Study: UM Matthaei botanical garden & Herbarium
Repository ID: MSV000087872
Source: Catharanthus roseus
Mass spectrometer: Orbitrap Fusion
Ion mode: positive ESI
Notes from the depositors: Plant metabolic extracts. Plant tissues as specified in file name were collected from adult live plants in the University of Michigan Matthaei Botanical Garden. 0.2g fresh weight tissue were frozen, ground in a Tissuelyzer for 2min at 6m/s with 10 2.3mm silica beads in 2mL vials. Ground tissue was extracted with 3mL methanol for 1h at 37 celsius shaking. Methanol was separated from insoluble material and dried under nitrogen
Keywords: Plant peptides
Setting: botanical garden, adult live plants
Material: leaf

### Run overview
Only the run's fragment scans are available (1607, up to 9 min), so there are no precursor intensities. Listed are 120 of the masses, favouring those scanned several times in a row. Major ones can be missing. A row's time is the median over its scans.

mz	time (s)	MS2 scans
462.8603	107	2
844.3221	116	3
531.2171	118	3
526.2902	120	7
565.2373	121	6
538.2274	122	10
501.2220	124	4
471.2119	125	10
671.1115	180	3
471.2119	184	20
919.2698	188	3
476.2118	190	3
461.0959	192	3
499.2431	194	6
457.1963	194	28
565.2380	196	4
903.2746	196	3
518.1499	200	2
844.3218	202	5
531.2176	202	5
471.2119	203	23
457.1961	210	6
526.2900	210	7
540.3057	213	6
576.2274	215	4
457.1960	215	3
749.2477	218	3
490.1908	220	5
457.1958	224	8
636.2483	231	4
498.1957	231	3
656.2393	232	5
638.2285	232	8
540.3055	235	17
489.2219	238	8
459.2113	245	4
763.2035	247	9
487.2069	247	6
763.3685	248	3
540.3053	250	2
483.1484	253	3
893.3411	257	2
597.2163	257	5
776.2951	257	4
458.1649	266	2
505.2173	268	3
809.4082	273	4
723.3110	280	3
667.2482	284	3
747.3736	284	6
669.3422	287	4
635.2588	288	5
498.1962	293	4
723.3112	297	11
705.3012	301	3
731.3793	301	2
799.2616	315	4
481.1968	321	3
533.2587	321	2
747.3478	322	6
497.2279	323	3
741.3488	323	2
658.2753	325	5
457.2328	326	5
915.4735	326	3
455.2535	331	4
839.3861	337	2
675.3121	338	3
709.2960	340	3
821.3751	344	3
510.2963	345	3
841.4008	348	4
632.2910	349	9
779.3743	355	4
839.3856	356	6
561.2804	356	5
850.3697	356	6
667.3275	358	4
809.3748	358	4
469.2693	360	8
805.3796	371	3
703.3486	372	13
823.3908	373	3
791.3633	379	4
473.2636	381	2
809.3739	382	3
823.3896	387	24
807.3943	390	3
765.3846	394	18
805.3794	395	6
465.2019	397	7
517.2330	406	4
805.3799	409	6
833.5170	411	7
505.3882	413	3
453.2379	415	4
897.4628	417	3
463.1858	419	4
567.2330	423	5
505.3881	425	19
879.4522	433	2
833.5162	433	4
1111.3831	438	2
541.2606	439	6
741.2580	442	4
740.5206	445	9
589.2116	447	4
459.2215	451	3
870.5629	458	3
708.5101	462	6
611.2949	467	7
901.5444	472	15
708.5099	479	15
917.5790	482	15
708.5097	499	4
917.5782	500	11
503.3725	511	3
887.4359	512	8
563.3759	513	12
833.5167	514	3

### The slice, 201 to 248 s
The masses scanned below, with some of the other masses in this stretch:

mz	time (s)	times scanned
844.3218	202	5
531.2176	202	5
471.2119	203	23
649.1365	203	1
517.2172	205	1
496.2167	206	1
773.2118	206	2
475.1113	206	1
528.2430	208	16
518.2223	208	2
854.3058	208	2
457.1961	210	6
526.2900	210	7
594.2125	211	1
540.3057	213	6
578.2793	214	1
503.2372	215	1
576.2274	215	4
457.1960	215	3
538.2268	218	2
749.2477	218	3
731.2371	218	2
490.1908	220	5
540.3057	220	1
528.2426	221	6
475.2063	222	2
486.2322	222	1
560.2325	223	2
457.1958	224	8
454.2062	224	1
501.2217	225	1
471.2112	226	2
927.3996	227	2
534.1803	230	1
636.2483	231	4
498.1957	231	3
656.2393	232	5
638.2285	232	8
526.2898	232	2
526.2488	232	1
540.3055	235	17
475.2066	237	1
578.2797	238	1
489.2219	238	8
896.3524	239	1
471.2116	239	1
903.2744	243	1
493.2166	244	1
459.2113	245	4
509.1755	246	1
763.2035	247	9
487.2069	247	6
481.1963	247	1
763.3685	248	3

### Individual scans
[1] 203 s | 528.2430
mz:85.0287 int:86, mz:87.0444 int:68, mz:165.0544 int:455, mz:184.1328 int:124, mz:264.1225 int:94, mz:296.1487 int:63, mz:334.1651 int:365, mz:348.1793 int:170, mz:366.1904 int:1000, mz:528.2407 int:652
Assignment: Losses from the precursor: C6H10O5 to 366.1904, C6H12O6 to 348.1793. Formula candidates: C25H38NO11+, score 0.72. Under C25H38NO11+: peaks explained: 366.1904 C19H28NO6+, 348.1793 C19H26NO5+, 334.1651 C18H24NO5+, 296.1487 C15H22NO5+, 264.1225 C14H18NO4+, 184.1328 C10H18NO2+, 165.0544 C9H9O3+, 87.0444 C4H7O2+, 85.0287 C4H5O2+.

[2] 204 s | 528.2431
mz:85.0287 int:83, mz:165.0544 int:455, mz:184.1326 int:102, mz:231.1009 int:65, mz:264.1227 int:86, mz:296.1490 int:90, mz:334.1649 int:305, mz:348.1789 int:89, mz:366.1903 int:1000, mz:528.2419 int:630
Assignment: Likely formula C25H37NO11 ([M+H]+, ion C25H38NO11+).
Candidates for C25H37NO11 [M+H]+, with the chance of each: 0.12 C=CC1C(OC2OC(CO)C(O)C(O)C2O)OC=C(C(=O)OC)C1C=CC1CCCN1CCCC(=O)O (in silico); 0.88 not listed
Fragment ions: 528.2419: C25H38NO11+ precursor; 366.1903: C19H28NO6+; 334.1649: C18H24NO5+; 296.1490: C15H22NO5+; 264.1227: C14H18NO4+; 231.1009: C14H15O3+; 184.1326: C10H18NO2+; 165.0544: C9H9O3+; 85.0287: C4H5O2+

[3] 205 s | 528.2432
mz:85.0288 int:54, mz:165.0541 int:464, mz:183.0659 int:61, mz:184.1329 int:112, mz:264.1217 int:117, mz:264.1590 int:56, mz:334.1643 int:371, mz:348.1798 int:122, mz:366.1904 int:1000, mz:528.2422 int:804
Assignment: Likely formula C25H37NO11 ([M+H]+, ion C25H38NO11+).
Candidates for C25H37NO11 [M+H]+, with the chance of each: 0.12 C=CC1C(OC2OC(CO)C(O)C(O)C2O)OC=C(C(=O)OC)C1C=CC1CCCN1CCCC(=O)O (in silico); 0.88 not listed
Fragment ions: 528.2422: C25H38NO11+ precursor; 366.1904: C19H28NO6+; 348.1798: C19H26NO5+; 334.1643: C18H24NO5+; 264.1590: C15H22NO3+; 184.1329: C10H18NO2+; 183.0659: C9H11O4+; 165.0541: C9H9O3+; 85.0288: C4H5O2+

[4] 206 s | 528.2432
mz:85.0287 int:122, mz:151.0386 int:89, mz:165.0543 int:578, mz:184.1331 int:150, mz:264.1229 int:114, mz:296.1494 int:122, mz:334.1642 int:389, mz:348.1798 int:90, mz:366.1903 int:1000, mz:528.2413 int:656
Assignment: Likely formula C25H37NO11 ([M+H]+, ion C25H38NO11+).
Candidates for C25H37NO11 [M+H]+, with the chance of each: 0.12 C=CC1C(OC2OC(CO)C(O)C(O)C2O)OC=C(C(=O)OC)C1C=CC1CCCN1CCCC(=O)O (in silico); 0.88 not listed
Fragment ions: 528.2413: C25H38NO11+ precursor; 366.1903: C19H28NO6+; 348.1798: C19H26NO5+; 334.1642: C18H24NO5+; 296.1494: C15H22NO5+; 264.1229: C14H18NO4+; 184.1331: C10H18NO2+; 165.0543: C9H9O3+; 151.0386: C8H7O3+; 85.0287: C4H5O2+

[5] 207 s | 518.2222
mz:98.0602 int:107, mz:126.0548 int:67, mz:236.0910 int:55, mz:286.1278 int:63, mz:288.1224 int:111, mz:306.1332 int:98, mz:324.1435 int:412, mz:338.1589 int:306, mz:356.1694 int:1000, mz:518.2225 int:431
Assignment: Best ion formula, uncertain: C23H36NO12+.
Fragment ions: 518.2225: C23H36NO12+ precursor; 356.1694: C17H26NO7+; 338.1589: C17H24NO6+; 324.1435: C16H22NO6+; 306.1332: C16H20NO5+; 286.1278: C13H20NO6+; 236.0910: C12H14NO4+; 126.0548: C6H8NO2+; 98.0602: C5H8NO+

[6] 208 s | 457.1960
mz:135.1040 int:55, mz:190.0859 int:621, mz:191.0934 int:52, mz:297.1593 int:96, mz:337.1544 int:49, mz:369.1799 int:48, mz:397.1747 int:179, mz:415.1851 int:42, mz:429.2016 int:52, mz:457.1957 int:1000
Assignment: Likely formula C24H28N2O7 ([M+H]+, ion C24H29N2O7+).
Fragment ions: 457.1957: C24H29N2O7+ precursor; 429.2016: C23H29N2O6+ loss of CO; 415.1851: C22H27N2O6+ loss of C2H2O; 397.1747: C22H25N2O5+ loss of C2H4O2; 369.1799: C21H25N2O4+ loss of C3H4O3; 337.1544: C20H21N2O3+; 297.1593: C18H21N2O2+; 190.0859: C11H12NO2+

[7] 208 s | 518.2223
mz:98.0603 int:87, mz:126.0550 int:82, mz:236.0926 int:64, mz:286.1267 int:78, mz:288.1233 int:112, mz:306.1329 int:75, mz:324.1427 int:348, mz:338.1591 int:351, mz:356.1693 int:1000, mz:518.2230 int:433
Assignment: Best ion formula, uncertain: C23H36NO12+.
Fragment ions: 518.2230: C23H36NO12+ precursor; 356.1693: C17H26NO7+; 338.1591: C17H24NO6+; 306.1329: C16H20NO5+; 236.0926: C12H14NO4+; 126.0550: C6H8NO2+; 98.0603: C5H8NO+

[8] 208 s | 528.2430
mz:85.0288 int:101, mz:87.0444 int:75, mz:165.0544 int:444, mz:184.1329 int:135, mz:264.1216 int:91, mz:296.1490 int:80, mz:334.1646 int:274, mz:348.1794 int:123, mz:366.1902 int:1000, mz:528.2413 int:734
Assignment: Likely formula C25H37NO11 ([M+H]+, ion C25H38NO11+).
Candidates for C25H37NO11 [M+H]+, with the chance of each: 0.12 C=CC1C(OC2OC(CO)C(O)C(O)C2O)OC=C(C(=O)OC)C1C=CC1CCCN1CCCC(=O)O (in silico); 0.88 not listed
Fragment ions: 528.2413: C25H38NO11+ precursor; 366.1902: C19H28NO6+; 348.1794: C19H26NO5+; 334.1646: C18H24NO5+; 296.1490: C15H22NO5+; 184.1329: C10H18NO2+; 165.0544: C9H9O3+; 87.0444: C4H7O2+; 85.0288: C4H5O2+

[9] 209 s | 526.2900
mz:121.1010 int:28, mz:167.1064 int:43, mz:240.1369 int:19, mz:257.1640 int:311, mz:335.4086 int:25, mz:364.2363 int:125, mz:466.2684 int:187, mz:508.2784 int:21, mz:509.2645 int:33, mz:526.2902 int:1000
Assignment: Likely formula C29H39N3O6 ([M+H]+, ion C29H40N3O6+). Likely class: Plumeran-type alkaloids.
Fragment ions: 526.2902: C29H40N3O6+ precursor; 509.2645: C29H37N2O6+ loss of NH3; 466.2684: C27H36N3O4+ loss of C2H4O2; 364.2363: C20H32N2O4+•; 257.1640: C16H21N2O+; 167.1064: C10H15O2+; 121.1010: C9H13+

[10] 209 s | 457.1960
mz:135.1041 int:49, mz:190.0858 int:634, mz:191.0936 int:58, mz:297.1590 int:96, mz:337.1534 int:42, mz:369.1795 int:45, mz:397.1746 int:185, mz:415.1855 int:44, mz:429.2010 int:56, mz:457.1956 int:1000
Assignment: Likely formula C24H28N2O7 ([M+H]+, ion C24H29N2O7+).
Fragment ions: 457.1956: C24H29N2O7+ precursor; 429.2010: C23H29N2O6+ loss of CO; 415.1855: C22H27N2O6+ loss of C2H2O; 397.1746: C22H25N2O5+ loss of C2H4O2; 369.1795: C21H25N2O4+ loss of C3H4O3; 337.1534: C20H21N2O3+; 297.1590: C18H21N2O2+; 190.0858: C11H12NO2+

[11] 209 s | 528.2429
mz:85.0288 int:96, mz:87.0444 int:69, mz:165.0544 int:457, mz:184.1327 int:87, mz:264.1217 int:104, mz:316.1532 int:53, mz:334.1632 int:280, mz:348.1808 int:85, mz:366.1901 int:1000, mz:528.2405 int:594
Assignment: Losses from the precursor: C6H10O5 to 366.1901. Formula candidates: C25H38NO11+, score 0.68. Under C25H38NO11+: peaks explained: 366.1901 C19H28NO6+, 348.1808 C19H26NO5+, 316.1532 C18H22NO4+, 184.1327 C10H18NO2+, 165.0544 C9H9O3+, 87.0444 C4H7O2+, 85.0288 C4H5O2+.

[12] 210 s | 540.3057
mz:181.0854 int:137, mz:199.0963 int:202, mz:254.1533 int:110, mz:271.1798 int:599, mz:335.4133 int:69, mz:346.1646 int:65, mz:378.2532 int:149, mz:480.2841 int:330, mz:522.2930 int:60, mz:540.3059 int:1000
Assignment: Best ion formula, uncertain: C30H42N3O6+.
Fragment ions: 540.3059: C30H42N3O6+ precursor; 480.2841: C28H38N3O4+ loss of C2H4O2; 378.2532: C24H32N3O+; 346.1646: C19H24NO5+; 271.1798: C17H23N2O+; 254.1533: C17H20NO+; 199.0963: C10H15O4+; 181.0854: C10H13O3+

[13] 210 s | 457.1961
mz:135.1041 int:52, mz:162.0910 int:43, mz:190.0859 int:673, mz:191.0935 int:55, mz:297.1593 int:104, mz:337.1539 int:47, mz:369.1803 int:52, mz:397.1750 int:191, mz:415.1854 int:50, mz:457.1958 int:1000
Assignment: Likely formula C24H28N2O7 ([M+H]+, ion C24H29N2O7+).
Fragment ions: 457.1958: C24H29N2O7+ precursor; 415.1854: C22H27N2O6+ loss of C2H2O; 397.1750: C22H25N2O5+ loss of C2H4O2; 369.1803: C21H25N2O4+ loss of C3H4O3; 337.1539: C20H21N2O3+; 297.1593: C18H21N2O2+; 190.0859: C11H12NO2+; 162.0910: C10H12NO+

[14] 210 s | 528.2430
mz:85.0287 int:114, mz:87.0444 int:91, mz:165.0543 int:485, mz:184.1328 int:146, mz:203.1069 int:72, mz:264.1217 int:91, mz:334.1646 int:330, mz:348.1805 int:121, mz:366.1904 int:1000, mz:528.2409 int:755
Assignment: Losses from the precursor: C6H10O5 to 366.1904, C6H12O6 to 348.1805. Formula candidates: C25H38NO11+, score 0.69. Under C25H38NO11+: fragment formulas: 366.1904 C19H28NO6+, 348.1805 C19H26NO5+, 334.1646 C18H24NO5+, 203.1069 C13H15O2+, 184.1328 C10H18NO2+, 165.0543 C9H9O3+, 87.0444 C4H7O2+, 85.0287 C4H5O2+.

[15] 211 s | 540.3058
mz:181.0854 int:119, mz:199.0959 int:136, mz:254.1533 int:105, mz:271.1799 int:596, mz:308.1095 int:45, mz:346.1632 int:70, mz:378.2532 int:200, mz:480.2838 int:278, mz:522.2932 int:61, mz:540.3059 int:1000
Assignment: Best ion formula, uncertain: C30H42N3O6+.
Fragment ions: 540.3059: C30H42N3O6+ precursor; 480.2838: C28H38N3O4+ loss of C2H4O2; 378.2532: C24H32N3O+; 271.1799: C17H23N2O+; 254.1533: C17H20NO+; 199.0959: C10H15O4+; 181.0854: C10H13O3+

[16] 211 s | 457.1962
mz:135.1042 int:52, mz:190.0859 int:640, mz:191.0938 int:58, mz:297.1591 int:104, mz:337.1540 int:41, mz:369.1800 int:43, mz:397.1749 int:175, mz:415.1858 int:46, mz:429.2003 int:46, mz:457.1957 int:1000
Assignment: Likely formula C24H28N2O7 ([M+H]+, ion C24H29N2O7+).
Fragment ions: 457.1957: C24H29N2O7+ precursor; 429.2003: C23H29N2O6+ loss of CO; 415.1858: C22H27N2O6+ loss of C2H2O; 397.1749: C22H25N2O5+ loss of C2H4O2; 369.1800: C21H25N2O4+ loss of C3H4O3; 337.1540: C20H21N2O3+; 297.1591: C18H21N2O2+; 190.0859: C11H12NO2+

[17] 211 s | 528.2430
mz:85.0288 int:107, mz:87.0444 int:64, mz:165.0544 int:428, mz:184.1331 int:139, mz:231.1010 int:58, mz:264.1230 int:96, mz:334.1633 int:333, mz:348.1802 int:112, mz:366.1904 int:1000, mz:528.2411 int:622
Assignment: Losses from the precursor: C6H10O5 to 366.1904, C6H12O6 to 348.1802. Formula candidates: C25H38NO11+, score 0.70. Under C25H38NO11+: fragments: 366.1904 C19H28NO6+, 348.1802 C19H26NO5+, 264.1230 C14H18NO4+, 231.1010 C14H15O3+, 184.1331 C10H18NO2+, 165.0544 C9H9O3+, 87.0444 C4H7O2+, 85.0288 C4H5O2+.

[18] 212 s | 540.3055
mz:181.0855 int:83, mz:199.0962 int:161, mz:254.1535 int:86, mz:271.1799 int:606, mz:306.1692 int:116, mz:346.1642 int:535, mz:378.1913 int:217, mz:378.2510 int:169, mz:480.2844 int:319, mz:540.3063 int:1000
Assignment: Best ion formula, uncertain: C30H42N3O6+.
Fragment ions: 540.3063: C30H42N3O6+ precursor; 480.2844: C28H38N3O4+ loss of C2H4O2; 378.2510: C21H34N2O4+•; 378.1913: C20H28NO6+; 346.1642: C19H24NO5+; 306.1692: C17H24NO4+; 271.1799: C17H23N2O+; 254.1535: C17H20NO+; 199.0962: C10H15O4+; 181.0855: C10H13O3+

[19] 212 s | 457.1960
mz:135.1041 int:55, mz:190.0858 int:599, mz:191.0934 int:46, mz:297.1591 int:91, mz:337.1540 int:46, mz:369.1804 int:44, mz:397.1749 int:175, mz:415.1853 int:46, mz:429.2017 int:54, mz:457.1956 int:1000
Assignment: Likely formula C24H28N2O7 ([M+H]+, ion C24H29N2O7+).
Fragment ions: 457.1956: C24H29N2O7+ precursor; 429.2017: C23H29N2O6+ loss of CO; 415.1853: C22H27N2O6+ loss of C2H2O; 397.1749: C22H25N2O5+ loss of C2H4O2; 369.1804: C21H25N2O4+ loss of C3H4O3; 337.1540: C20H21N2O3+; 297.1591: C18H21N2O2+; 190.0858: C11H12NO2+

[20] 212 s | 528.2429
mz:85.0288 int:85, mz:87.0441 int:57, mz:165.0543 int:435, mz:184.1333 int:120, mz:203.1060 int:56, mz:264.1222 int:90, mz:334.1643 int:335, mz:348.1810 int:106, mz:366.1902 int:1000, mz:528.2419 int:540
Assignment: Likely formula C25H37NO11 ([M+H]+, ion C25H38NO11+).
Candidates for C25H37NO11 [M+H]+, with the chance of each: 0.12 C=CC1C(OC2OC(CO)C(O)C(O)C2O)OC=C(C(=O)OC)C1C=CC1CCCN1CCCC(=O)O (in silico); 0.88 not listed
Fragment ions: 528.2419: C25H38NO11+ precursor; 366.1902: C19H28NO6+; 348.1810: C19H26NO5+; 334.1643: C18H24NO5+; 264.1222: C14H18NO4+; 203.1060: C13H15O2+; 184.1333: C10H18NO2+; 165.0543: C9H9O3+; 87.0441: C4H7O2+; 85.0288: C4H5O2+

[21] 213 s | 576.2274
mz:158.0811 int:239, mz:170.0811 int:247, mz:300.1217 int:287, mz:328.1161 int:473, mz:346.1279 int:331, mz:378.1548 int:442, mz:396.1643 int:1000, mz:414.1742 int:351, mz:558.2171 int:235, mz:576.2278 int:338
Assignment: Likely formula C25H37NO14 ([M+H]+, ion C25H38NO14+).
Fragment ions: 576.2278: C25H38NO14+ precursor; 558.2171: C25H36NO13+ loss of H2O; 396.1643: C19H26NO8+; 378.1548: C19H24NO7+; 346.1279: C15H22O9+•; 328.1161: C15H20O8+•; 300.1217: C14H20O7+•; 170.0811: C8H12NO3+; 158.0811: C7H12NO3+

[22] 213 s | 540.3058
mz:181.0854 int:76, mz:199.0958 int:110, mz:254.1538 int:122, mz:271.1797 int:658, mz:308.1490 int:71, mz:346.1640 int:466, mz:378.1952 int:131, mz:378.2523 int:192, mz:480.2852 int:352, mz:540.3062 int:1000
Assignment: Best ion formula, uncertain: C30H42N3O6+.
Fragment ions: 540.3062: C30H42N3O6+ precursor; 480.2852: C28H38N3O4+ loss of C2H4O2; 378.2523: C21H34N2O4+•; 378.1952: C23H26N2O3+•; 346.1640: C19H24NO5+; 308.1490: C16H22NO5+; 271.1797: C17H23N2O+; 254.1538: C17H20NO+; 199.0958: C10H15O4+; 181.0854: C10H13O3+

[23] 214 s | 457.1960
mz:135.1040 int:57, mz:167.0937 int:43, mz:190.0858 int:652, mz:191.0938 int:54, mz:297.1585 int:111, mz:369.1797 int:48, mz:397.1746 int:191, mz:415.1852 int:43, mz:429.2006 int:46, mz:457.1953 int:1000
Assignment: Likely formula C24H28N2O7 ([M+H]+, ion C24H29N2O7+).
Fragment ions: 457.1953: C24H29N2O7+ precursor; 429.2006: C23H29N2O6+ loss of CO; 415.1852: C22H27N2O6+ loss of C2H2O; 397.1746: C22H25N2O5+ loss of C2H4O2; 369.1797: C21H25N2O4+ loss of C3H4O3; 297.1585: C18H21N2O2+; 190.0858: C11H12NO2+

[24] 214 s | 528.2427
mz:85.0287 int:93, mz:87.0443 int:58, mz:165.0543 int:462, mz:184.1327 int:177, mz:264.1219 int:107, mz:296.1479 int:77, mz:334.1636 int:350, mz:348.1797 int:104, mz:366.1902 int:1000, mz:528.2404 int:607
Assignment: Losses from the precursor: C6H10O5 to 366.1902, C6H12O6 to 348.1797. Small ions: 87.0443 C4H7O2+, 85.0287 C4H5O2+.

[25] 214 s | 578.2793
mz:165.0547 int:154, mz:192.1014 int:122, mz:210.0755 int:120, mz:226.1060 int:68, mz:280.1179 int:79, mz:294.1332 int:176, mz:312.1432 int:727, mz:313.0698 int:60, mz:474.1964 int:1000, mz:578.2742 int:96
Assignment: Formula candidates: C26H44NO13+, score 0.44.

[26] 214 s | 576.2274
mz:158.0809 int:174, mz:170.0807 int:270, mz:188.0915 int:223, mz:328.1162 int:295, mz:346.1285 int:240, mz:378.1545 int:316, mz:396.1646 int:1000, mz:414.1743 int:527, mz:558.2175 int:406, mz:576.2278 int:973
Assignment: Likely formula C25H37NO14 ([M+H]+, ion C25H38NO14+).
Fragment ions: 576.2278: C25H38NO14+ precursor; 558.2175: C25H36NO13+ loss of H2O; 396.1646: C19H26NO8+; 378.1545: C19H24NO7+; 328.1162: C15H20O8+•; 188.0915: C8H14NO4+; 170.0807: C8H12NO3+; 158.0809: C7H12NO3+

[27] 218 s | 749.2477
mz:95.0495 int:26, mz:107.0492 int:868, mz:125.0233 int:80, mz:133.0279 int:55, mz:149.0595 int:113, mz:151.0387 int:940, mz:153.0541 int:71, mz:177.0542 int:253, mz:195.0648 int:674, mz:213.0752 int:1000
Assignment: Best ion formula, uncertain: C32H45O20+.
Candidates for C16H22O10 [2M+H]+, with the chance of each: 0.14 Secologanate, C=CC1C(OC2OC(CO)C(O)C(O)C2O)OC=C(C(=O)O)C1CC=O; 0.10 Secologanic acid, C=CC1C(OC2OC(CO)C(O)C(O)C2O)OC=C2C(=O)OC(O)CC21; 0.76 not listed
Fragment ions: 213.0752: C10H13O5+; 195.0648: C10H11O4+; 177.0542: C10H9O3+; 153.0541: C8H9O3+; 151.0387: C8H7O3+; 149.0595: C9H9O2+; 133.0279: C8H5O2+; 125.0233: C6H5O3+; 107.0492: C7H7O+

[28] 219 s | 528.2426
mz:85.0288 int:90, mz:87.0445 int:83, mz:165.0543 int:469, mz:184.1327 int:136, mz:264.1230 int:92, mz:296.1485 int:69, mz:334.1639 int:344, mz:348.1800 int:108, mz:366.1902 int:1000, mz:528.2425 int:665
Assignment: Likely formula C25H37NO11 ([M+H]+, ion C25H38NO11+).
Candidates for C25H37NO11 [M+H]+, with the chance of each: 0.12 C=CC1C(OC2OC(CO)C(O)C(O)C2O)OC=C(C(=O)OC)C1C=CC1CCCN1CCCC(=O)O (in silico); 0.88 not listed
Fragment ions: 528.2425: C25H38NO11+ precursor; 366.1902: C19H28NO6+; 348.1800: C19H26NO5+; 334.1639: C18H24NO5+; 296.1485: C15H22NO5+; 264.1230: C14H18NO4+; 184.1327: C10H18NO2+; 165.0543: C9H9O3+; 87.0445: C4H7O2+; 85.0288: C4H5O2+

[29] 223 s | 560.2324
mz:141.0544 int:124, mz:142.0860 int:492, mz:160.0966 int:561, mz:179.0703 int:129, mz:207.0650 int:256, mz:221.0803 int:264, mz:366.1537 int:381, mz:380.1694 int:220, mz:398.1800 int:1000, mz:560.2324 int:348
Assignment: Best ion formula, uncertain: C25H38NO13+. This scan alone may not settle the call.
Fragment ions: 560.2324: C25H38NO13+ precursor; 398.1800: C19H28NO8+; 380.1694: C19H26NO7+; 366.1537: C18H24NO7+; 221.0803: C12H13O4+; 207.0650: C11H11O4+; 179.0703: C10H11O3+; 160.0966: C7H14NO3+; 141.0544: C7H9O3+

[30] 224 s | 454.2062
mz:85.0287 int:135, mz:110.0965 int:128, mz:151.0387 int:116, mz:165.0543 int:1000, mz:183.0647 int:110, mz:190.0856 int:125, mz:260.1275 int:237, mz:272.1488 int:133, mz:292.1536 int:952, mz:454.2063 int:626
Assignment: Best ion formula, uncertain: C22H32NO9+.
Fragment ions: 454.2063: C22H32NO9+ precursor; 292.1536: C16H22NO4+; 272.1488: C13H22NO5+; 260.1275: C15H18NO3+; 190.0856: C11H12NO2+; 183.0647: C9H11O4+; 165.0543: C9H9O3+; 151.0387: C8H7O3+; 110.0965: C7H12N+; 85.0287: C4H5O2+

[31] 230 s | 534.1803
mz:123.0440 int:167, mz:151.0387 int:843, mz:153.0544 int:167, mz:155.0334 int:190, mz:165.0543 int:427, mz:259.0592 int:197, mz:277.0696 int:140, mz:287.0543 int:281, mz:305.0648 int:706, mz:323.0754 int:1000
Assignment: Likely formula C22H28O14 ([M+NH4]+, ion C22H32NO14+).
Fragment ions: 323.0754: C15H15O8+; 287.0543: C15H11O6+; 277.0696: C14H13O6+; 259.0592: C14H11O5+; 165.0543: C9H9O3+; 155.0334: C7H7O4+; 153.0544: C8H9O3+; 151.0387: C8H7O3+; 123.0440: C7H7O2+

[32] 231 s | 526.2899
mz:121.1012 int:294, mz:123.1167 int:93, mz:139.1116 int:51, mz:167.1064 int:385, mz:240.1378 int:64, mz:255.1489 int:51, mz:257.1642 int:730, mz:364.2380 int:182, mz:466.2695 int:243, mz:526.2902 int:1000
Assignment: Likely formula C29H39N3O6 ([M+H]+, ion C29H40N3O6+).
Fragment ions: 526.2902: C29H40N3O6+ precursor; 466.2695: C27H36N3O4+ loss of C2H4O2; 364.2380: C23H30N3O+; 257.1642: C16H21N2O+; 255.1489: C16H19N2O+; 240.1378: C16H18NO+; 167.1064: C10H15O2+; 139.1116: C9H15O+; 123.1167: C9H15+; 121.1012: C9H13+

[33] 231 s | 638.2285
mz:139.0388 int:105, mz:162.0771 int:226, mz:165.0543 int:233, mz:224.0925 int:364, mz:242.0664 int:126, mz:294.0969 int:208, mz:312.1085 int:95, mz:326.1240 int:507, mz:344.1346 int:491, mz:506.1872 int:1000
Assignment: Best ion formula, uncertain: C26H40NO17+.
Fragment ions: 506.1872: C21H32NO13+; 344.1346: C15H22NO8+; 326.1240: C15H20NO7+; 312.1085: C14H18NO7+; 294.0969: C14H16NO6+; 242.0664: C10H12NO6+; 224.0925: C11H14NO4+; 165.0543: C9H9O3+; 162.0771: C6H12NO4+; 139.0388: C7H7O3+

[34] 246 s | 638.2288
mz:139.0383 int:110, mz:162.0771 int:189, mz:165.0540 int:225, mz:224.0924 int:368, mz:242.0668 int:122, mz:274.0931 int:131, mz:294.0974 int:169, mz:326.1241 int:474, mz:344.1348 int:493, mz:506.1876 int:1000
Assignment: Best ion formula, uncertain: C26H40NO17+.
Fragment ions: 506.1876: C21H32NO13+; 344.1348: C15H22NO8+; 326.1241: C15H20NO7+; 294.0974: C14H16NO6+; 274.0931: C11H16NO7+; 242.0668: C10H12NO6+; 224.0924: C11H14NO4+; 165.0540: C9H9O3+; 162.0771: C6H12NO4+; 139.0383: C7H7O3+

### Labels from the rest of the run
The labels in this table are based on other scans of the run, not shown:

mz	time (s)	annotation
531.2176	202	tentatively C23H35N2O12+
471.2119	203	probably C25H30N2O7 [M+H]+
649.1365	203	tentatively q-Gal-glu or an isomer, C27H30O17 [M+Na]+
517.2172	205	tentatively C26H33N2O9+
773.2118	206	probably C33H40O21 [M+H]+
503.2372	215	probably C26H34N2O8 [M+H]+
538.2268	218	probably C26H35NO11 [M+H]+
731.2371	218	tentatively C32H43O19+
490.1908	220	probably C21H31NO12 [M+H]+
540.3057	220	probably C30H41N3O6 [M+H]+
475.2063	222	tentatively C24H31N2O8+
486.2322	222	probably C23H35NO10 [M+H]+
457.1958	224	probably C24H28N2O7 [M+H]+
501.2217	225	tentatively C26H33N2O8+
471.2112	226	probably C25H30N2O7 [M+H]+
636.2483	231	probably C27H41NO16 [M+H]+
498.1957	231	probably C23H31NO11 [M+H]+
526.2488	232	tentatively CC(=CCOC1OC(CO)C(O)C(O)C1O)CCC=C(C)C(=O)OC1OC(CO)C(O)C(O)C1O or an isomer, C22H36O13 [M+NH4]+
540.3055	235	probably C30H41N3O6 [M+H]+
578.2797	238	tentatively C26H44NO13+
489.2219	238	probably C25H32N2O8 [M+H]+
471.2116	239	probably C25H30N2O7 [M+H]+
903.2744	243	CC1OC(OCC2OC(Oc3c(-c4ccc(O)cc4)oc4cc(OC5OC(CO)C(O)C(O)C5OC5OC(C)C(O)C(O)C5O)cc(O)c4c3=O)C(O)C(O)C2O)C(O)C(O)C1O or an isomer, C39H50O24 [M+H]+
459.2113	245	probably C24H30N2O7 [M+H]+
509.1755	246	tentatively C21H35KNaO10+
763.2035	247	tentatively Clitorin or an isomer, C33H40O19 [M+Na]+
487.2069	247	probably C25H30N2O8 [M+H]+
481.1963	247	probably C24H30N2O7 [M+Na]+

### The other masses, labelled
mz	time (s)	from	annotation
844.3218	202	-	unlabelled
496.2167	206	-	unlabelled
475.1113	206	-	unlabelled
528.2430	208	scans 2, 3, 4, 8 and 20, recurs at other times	probably C25H37NO11 [M+H]+ (perhaps background, or a peak's tail)
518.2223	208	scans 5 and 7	tentatively C23H36NO12+
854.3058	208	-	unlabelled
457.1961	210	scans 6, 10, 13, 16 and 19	probably C24H28N2O7 [M+H]+
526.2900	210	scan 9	probably C29H39N3O6 [M+H]+
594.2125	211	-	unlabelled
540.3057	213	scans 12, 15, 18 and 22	tentatively C30H42N3O6+
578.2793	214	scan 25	unlabelled
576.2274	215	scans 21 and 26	probably C25H37NO14 [M+H]+
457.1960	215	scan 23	probably C24H28N2O7 [M+H]+
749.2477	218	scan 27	tentatively C32H45O20+
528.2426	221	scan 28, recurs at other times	probably C25H37NO11 [M+H]+ (perhaps background, or a peak's tail)
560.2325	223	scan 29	tentatively C25H38NO13+
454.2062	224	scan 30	tentatively C22H32NO9+
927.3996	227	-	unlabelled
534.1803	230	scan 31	probably C22H28O14 [M+NH4]+
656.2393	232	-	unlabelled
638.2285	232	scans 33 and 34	tentatively C26H40NO17+
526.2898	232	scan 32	probably C29H39N3O6 [M+H]+
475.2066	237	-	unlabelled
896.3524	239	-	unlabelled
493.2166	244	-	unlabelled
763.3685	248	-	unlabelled